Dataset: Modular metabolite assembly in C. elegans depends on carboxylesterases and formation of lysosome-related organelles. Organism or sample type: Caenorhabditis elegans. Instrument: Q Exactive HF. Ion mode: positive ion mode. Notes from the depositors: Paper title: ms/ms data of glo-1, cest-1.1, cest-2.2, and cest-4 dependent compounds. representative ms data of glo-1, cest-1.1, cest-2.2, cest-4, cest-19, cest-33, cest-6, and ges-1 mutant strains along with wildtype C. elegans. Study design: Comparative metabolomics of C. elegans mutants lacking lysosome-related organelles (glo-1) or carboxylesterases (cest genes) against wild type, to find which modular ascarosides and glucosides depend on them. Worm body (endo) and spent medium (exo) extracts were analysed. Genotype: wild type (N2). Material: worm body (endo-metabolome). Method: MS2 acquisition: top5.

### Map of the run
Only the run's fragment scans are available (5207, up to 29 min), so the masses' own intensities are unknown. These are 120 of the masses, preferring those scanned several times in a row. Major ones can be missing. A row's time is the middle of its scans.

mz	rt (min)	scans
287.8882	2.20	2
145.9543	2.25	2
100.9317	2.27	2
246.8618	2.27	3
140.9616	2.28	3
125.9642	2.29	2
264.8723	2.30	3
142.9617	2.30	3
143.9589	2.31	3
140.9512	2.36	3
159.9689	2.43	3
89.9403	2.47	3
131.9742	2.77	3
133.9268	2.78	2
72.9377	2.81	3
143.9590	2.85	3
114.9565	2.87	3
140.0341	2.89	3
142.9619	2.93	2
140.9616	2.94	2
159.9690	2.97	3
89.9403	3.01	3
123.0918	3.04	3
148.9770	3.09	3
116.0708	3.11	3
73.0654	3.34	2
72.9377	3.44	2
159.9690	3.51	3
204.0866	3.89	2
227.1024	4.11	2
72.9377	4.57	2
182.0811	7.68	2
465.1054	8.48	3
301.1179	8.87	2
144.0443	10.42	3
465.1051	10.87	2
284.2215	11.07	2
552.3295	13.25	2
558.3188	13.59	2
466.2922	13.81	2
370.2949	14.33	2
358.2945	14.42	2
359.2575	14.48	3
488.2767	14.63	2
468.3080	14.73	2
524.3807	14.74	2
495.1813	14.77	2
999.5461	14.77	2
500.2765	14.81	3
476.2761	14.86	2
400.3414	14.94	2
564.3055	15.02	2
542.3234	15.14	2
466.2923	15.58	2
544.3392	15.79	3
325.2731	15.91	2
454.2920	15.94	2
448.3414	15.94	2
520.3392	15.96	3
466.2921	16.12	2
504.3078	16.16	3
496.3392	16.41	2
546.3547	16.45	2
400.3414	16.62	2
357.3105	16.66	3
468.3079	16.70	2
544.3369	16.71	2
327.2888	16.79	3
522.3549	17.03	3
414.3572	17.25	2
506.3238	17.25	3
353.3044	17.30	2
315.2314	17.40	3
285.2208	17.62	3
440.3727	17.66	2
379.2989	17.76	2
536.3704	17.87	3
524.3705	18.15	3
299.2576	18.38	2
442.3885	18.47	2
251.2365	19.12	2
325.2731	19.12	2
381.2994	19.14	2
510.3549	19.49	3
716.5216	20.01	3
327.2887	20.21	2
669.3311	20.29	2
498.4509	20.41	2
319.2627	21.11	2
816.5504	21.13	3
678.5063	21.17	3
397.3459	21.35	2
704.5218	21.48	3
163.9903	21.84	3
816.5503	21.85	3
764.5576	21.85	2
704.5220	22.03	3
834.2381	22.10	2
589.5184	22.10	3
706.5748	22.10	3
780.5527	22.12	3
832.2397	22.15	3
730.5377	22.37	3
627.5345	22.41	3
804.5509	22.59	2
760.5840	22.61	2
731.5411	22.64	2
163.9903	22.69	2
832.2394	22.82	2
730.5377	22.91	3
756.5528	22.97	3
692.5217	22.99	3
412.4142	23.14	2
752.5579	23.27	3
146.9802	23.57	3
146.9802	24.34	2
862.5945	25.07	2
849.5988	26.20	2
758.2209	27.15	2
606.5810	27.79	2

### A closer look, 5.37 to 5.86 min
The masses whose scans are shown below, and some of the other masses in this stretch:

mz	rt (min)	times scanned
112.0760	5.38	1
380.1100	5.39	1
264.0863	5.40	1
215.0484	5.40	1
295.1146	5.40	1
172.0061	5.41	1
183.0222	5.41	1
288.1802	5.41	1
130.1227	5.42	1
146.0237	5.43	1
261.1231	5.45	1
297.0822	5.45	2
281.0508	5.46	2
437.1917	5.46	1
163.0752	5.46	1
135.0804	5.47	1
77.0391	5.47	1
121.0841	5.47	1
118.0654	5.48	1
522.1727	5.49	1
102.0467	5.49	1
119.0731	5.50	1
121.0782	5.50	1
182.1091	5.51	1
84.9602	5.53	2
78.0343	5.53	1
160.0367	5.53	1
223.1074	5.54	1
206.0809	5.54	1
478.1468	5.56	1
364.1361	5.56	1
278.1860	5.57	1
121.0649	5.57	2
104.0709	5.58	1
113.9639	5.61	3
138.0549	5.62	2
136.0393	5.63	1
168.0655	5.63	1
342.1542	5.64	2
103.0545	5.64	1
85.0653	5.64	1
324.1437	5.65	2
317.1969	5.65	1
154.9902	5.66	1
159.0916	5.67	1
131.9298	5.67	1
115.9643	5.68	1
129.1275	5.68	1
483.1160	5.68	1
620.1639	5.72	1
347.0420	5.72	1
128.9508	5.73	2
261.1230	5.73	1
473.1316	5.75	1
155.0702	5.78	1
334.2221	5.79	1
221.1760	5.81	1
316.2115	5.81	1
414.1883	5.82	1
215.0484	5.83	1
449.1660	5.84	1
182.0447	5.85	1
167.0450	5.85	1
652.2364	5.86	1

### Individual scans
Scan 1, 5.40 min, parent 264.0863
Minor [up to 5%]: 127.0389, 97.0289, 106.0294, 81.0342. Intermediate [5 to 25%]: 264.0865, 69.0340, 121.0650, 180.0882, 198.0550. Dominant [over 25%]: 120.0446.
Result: Best ion formula, uncertain: C13H14NO5+.
Peak assignments: m/z 69.0340 C4H5O+; m/z 81.0342 C5H5O+; m/z 97.0289 C5H5O2+; m/z 106.0294 C6H4NO+; m/z 120.0446 C7H6NO+; m/z 121.0650 C8H9O+; m/z 127.0389 C6H7O3+; m/z 198.0550 C12H8NO2+; m/z 264.0865 C13H14NO5+ (precursor)

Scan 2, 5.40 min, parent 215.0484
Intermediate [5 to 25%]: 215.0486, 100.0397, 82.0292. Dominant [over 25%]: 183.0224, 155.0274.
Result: Ion C8H11N2O3S+, likely [M+H]+ of C8H10N2O3S; structure open.
Chance of each structure for C8H10N2O3S [M+H]+: methyl 2-(2-methylsulfanyl-6-oxo-1H-pyrimidin-5-yl)acetate, COC(=O)Cc1cnc(SC)[nH]c1=O (10%); methyl 2-(4-methoxypyrimidin-2-yl)sulfanylacetate, COC(=O)CSc1nccc(OC)n1 (3%); none of these (87%)
Peak assignments: m/z 82.0292 C4H4NO+; m/z 100.0397 C4H6NO2+; m/z 155.0274 C6H7N2OS+ (C2H4O2 lost); m/z 183.0224 C7H7N2O2S+ (CH4O lost); m/z 215.0486 C8H11N2O3S+ (precursor)

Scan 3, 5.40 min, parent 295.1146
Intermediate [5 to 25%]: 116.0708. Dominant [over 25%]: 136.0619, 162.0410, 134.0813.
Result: Ion C11H15N6O4+, likely [M+H]+ of C11H14N6O4; structure open.
Chance of each structure for C11H14N6O4 [M+H]+: COC(=O)C(NC(=O)Nc1ncnc2nc[nH]c12)C(C)O (in silico) (21%); none of these (79%)
Peak assignments: m/z 116.0708 C5H10NO2+; m/z 134.0813 C5H12NO3+; m/z 162.0410 C6H4N5O+

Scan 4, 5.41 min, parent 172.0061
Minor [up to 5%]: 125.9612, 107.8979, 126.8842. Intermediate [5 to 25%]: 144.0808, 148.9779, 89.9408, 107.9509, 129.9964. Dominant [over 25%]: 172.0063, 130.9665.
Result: Likely inorganic or metal-containing ion.

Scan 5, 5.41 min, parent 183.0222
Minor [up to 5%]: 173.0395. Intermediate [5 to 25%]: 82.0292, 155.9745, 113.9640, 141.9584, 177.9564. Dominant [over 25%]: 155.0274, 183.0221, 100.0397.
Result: Ion formula C7H7N2O2S+; adduct and structure open. May be an in-source fragment.
Peak assignments: m/z 82.0292 C4H4NO+; m/z 113.9640 C3NO2S+ (C4H7N lost); m/z 155.0274 C6H7N2OS+ (CO lost); m/z 183.0221 C7H7N2O2S+ (precursor)

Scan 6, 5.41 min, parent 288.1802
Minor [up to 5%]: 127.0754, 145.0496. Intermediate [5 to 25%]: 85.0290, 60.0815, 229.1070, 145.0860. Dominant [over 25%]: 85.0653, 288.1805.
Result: Ion C14H26NO5+, likely [M+H]+ of C14H25NO5; structure open.
Peak assignments: m/z 60.0815 C3H10N+; m/z 85.0290 C4H5O2+; m/z 85.0653 C5H9O+; m/z 127.0754 C7H11O2+; m/z 145.0496 C6H9O4+; m/z 145.0860 C7H13O3+; m/z 229.1070 C11H17O5+ (C3H9N lost); m/z 288.1805 C14H26NO5+ (precursor)

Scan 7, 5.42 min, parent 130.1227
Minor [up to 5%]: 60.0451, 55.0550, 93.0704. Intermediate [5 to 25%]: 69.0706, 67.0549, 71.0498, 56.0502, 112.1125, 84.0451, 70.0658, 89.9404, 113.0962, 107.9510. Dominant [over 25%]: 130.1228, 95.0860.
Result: Ion formula C7H16NO+; adduct and structure open.
Peak assignments: m/z 55.0550 C4H7+ (C3H9NO lost); m/z 56.0502 C3H6N+ (C4H10O lost); m/z 60.0451 C2H6NO+ (C5H10 lost); m/z 67.0549 C5H7+; m/z 69.0706 C5H9+ (C2H7NO lost); m/z 70.0658 C4H8N+ (C3H8O lost); m/z 71.0498 C4H7O+ (C3H9N lost); m/z 95.0860 C7H11+ (H2O + NH3 lost); m/z 112.1125 C7H14N+ (H2O lost); m/z 113.0962 C7H13O+ (NH3 lost); m/z 130.1228 C7H16NO+ (precursor)

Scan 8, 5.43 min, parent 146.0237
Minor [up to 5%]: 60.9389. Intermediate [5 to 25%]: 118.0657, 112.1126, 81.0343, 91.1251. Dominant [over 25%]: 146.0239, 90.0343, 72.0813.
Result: Ion formula C8H4NO2+; adduct and structure open.

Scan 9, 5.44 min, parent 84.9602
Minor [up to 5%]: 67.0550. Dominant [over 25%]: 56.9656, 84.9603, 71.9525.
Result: Likely inorganic or metal-containing ion. This scan alone may not settle the call.

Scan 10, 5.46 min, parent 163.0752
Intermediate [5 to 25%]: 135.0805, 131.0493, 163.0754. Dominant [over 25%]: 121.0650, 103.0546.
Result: Ion formula C10H11O2+; adduct and structure open.
Peak assignments: m/z 103.0546 C8H7+ (C2H4O2 lost); m/z 121.0650 C8H9O+ (C2H2O lost); m/z 131.0493 C9H7O+ (CH4O lost); m/z 135.0805 C9H11O+ (CO lost); m/z 163.0754 C10H11O2+ (precursor)

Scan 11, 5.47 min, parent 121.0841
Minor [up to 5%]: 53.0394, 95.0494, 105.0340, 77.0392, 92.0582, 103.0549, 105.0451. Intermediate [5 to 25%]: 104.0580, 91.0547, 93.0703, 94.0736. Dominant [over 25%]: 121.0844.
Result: Best ion formula, uncertain: C8H10N+. The selected precursor is its M+1 isotope peak.

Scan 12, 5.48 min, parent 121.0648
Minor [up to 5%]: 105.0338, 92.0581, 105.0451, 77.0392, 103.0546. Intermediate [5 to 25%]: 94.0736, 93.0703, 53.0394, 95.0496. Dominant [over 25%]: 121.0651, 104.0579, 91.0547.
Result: Ion formula C8H9O+; adduct and structure open.
Peak assignments: m/z 53.0394 C4H5+ (C4H4O lost); m/z 77.0392 C6H5+ (C2H4O lost); m/z 91.0547 C7H7+ (CH2O lost); m/z 93.0703 C7H9+ (CO lost); m/z 95.0496 C6H7O+ (C2H2 lost); m/z 103.0546 C8H7+ (H2O lost); m/z 105.0338 C7H5O+ (CH4 lost); m/z 121.0651 C8H9O+ (precursor)

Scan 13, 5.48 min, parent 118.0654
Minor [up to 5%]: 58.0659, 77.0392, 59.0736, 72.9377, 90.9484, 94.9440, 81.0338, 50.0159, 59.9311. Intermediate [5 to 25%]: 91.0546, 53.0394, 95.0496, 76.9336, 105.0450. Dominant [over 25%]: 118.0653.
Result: Best ion formula, uncertain: C8H8N+. May be an in-source fragment.
Peak assignments: m/z 53.0394 C4H5+ (C4H3N lost); m/z 77.0392 C6H5+ (C2H3N lost); m/z 91.0546 C7H7+ (HCN lost); m/z 118.0653 C8H8N+ (precursor)

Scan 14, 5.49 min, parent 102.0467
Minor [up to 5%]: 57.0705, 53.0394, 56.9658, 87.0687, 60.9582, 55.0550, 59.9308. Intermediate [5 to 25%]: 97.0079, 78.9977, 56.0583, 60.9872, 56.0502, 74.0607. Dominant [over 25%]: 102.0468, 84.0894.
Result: Unknown.

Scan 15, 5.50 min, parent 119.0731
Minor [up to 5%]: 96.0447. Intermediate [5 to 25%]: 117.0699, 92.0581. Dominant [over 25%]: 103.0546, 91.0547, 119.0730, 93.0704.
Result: Small ions: 103.0546 C8H7+, 91.0547 C7H7+. Commonly read as 91.0547 (benzyl or tropylium), though other structures fit.

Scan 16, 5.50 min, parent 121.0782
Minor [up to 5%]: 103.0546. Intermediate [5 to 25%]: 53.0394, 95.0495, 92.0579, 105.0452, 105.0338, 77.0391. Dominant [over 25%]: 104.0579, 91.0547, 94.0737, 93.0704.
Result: Small ions: 105.0452 C6H5N2+, 93.0704 C7H9+, 91.0547 C7H7+, 77.0391 C6H5+. Commonly read as 91.0547 (benzyl or tropylium), though other structures fit.

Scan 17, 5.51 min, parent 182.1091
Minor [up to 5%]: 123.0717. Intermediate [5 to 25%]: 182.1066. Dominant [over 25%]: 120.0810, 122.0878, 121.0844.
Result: Mass differences fit C2H4O2 to 122.0878.

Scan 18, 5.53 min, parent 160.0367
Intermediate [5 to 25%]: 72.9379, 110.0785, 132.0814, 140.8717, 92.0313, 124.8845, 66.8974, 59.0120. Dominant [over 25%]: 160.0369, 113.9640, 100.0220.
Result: Ion formula C7H7NNaO2+; adduct and structure open. This ion alone may not settle the call.

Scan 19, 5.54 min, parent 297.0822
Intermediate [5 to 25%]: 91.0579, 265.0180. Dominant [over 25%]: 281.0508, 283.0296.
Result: Best ion formula, uncertain: C14H18ClN2OS+.

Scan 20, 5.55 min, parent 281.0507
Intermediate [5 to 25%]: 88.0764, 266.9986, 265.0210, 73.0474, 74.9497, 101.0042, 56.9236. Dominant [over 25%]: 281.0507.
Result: Likely siloxane background ion. This scan alone may not settle the call.

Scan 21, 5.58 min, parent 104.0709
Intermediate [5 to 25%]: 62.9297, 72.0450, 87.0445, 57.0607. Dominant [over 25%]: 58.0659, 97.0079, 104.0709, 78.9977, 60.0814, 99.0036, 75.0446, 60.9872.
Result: Ion C4H10NO2+, likely [M+H]+ of C4H9NO2; structure open.

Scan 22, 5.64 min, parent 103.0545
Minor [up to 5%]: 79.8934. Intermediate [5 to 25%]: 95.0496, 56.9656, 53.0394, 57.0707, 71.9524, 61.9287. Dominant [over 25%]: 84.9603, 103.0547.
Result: Ion formula C8H7+; adduct and structure open. This scan alone may not settle the call. Some main peaks are unassigned, so the spectrum may be mixed.

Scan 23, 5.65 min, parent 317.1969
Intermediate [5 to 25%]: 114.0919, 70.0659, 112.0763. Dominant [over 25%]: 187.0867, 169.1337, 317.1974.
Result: Best ion formula, uncertain: C17H25N4O2+.
Peak assignments: m/z 70.0659 C4H8N+; m/z 112.0763 C6H10NO+; m/z 114.0919 C6H12NO+; m/z 169.1337 C9H17N2O+; m/z 187.0867 C11H11N2O+; m/z 317.1974 C17H25N4O2+ (precursor)

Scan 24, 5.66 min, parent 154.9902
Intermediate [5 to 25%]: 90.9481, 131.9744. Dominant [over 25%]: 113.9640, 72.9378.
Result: Likely inorganic or metal-containing ion.

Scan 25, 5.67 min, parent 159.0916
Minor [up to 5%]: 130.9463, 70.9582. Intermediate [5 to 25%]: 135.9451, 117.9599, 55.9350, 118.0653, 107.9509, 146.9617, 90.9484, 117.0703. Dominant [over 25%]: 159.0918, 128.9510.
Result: Likely inorganic or metal-containing ion. This scan alone may not settle the call.

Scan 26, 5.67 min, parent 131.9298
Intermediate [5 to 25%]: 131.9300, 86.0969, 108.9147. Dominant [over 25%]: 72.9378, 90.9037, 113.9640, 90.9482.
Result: Likely inorganic or metal-containing ion.

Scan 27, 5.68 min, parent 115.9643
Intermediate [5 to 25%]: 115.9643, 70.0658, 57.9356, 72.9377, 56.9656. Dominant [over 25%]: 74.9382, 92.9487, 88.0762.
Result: Probably not a sample metabolite as such: nickel adduct ion, NiC2H4NO+.

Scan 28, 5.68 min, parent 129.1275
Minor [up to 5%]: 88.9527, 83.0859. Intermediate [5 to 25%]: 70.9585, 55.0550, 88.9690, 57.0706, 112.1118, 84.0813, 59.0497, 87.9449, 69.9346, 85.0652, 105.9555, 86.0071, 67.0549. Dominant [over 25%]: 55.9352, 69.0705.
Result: Ion C8H17O+, likely [M+H]+ of C8H16O; structure open.

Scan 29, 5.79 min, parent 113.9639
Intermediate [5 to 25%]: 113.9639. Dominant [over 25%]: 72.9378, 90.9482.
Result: Probably not a sample metabolite as such: iron adduct ion, FeC2H4NO+.

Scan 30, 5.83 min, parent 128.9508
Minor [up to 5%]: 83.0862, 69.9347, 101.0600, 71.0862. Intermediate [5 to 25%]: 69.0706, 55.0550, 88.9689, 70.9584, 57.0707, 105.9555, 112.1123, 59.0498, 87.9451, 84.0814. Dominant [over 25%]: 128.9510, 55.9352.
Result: Probably not a sample metabolite as such: iron adduct ion, FeC2H3NO2+. This scan alone may not settle the call.

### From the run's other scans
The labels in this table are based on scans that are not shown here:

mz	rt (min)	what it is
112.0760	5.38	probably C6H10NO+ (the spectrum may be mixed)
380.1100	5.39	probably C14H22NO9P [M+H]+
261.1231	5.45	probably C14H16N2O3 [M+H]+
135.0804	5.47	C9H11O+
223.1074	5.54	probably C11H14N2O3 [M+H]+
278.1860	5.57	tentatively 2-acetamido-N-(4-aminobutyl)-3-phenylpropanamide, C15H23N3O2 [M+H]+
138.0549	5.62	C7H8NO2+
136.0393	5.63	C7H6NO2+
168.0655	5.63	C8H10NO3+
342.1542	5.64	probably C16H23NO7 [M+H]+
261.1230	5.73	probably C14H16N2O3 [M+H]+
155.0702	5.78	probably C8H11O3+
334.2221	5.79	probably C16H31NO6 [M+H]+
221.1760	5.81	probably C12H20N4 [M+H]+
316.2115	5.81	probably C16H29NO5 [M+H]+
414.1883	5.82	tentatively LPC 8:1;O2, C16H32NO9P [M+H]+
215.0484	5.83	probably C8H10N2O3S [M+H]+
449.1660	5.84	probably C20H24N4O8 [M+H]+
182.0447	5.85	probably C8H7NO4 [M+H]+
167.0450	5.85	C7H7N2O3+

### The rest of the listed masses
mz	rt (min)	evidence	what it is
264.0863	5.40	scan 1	tentatively C13H14NO5+
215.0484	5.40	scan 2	probably C8H10N2O3S [M+H]+
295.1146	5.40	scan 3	probably C11H14N6O4 [M+H]+
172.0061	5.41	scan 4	probably an inorganic or metal-containing ion
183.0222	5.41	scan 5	probably C7H7N2O2S+
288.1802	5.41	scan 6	probably C14H25NO5 [M+H]+
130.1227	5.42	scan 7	C7H16NO+
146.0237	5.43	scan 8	probably C8H4NO2+
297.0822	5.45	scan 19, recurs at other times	tentatively C14H18ClN2OS+ (perhaps background, or a peak's tail)
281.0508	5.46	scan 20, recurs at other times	probably a siloxane background ion (perhaps background, or a peak's tail)
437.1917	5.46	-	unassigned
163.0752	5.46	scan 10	C10H11O2+
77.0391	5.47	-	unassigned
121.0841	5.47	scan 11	perhaps an isotope peak of C8H10N+
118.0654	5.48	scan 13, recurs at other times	tentatively C8H8N+ (perhaps background, or a peak's tail)
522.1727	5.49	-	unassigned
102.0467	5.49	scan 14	unassigned
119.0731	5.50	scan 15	unassigned
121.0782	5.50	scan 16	unassigned
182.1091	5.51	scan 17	unassigned
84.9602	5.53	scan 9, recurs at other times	probably an inorganic or metal-containing ion (perhaps background, or a peak's tail)
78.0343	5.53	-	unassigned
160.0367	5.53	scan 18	probably C7H7NNaO2+
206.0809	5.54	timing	probably [M+H-NH3]+ of the molecule that gives 223.1074 (C11H14N2O3)
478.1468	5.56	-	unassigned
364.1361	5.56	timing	probably [M+Na]+ of the molecule that gives 342.1542 (C16H23NO7)
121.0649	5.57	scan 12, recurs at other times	C8H9O+ (perhaps background, or a peak's tail)
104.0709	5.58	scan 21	probably C4H9NO2 [M+H]+
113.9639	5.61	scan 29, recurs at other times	probably an iron adduct ion (perhaps background, or a peak's tail)
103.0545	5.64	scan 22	probably C8H7+ (the spectrum may be mixed)
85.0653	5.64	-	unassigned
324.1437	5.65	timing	probably [M+H-H2O]+ of the molecule that gives 342.1542 (C16H23NO7)
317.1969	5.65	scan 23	tentatively C17H25N4O2+
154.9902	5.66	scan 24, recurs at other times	probably an inorganic or metal-containing ion (perhaps background, or a peak's tail)
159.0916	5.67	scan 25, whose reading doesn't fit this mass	unassigned
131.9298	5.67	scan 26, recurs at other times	probably an inorganic or metal-containing ion (perhaps background, or a peak's tail)
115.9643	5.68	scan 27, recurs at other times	probably a nickel adduct ion (perhaps background, or a peak's tail)
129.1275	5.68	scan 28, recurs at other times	probably C8H16O [M+H]+ (perhaps background, or a peak's tail)
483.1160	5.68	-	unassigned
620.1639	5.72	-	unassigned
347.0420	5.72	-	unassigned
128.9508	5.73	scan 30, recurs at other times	probably an iron adduct ion (perhaps background, or a peak's tail)
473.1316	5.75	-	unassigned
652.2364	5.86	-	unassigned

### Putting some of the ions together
- At 5.54 min, 2 masses probably come from one molecule, C11H14N2O3: 223.1074 [M+H]+ and 206.0809 [M+H-NH3]+.
- At 5.64 min, 3 masses probably come from one molecule, C16H23NO7: 342.1542 [M+H]+, 364.1361 [M+Na]+ and 324.1437 [M+H-H2O]+.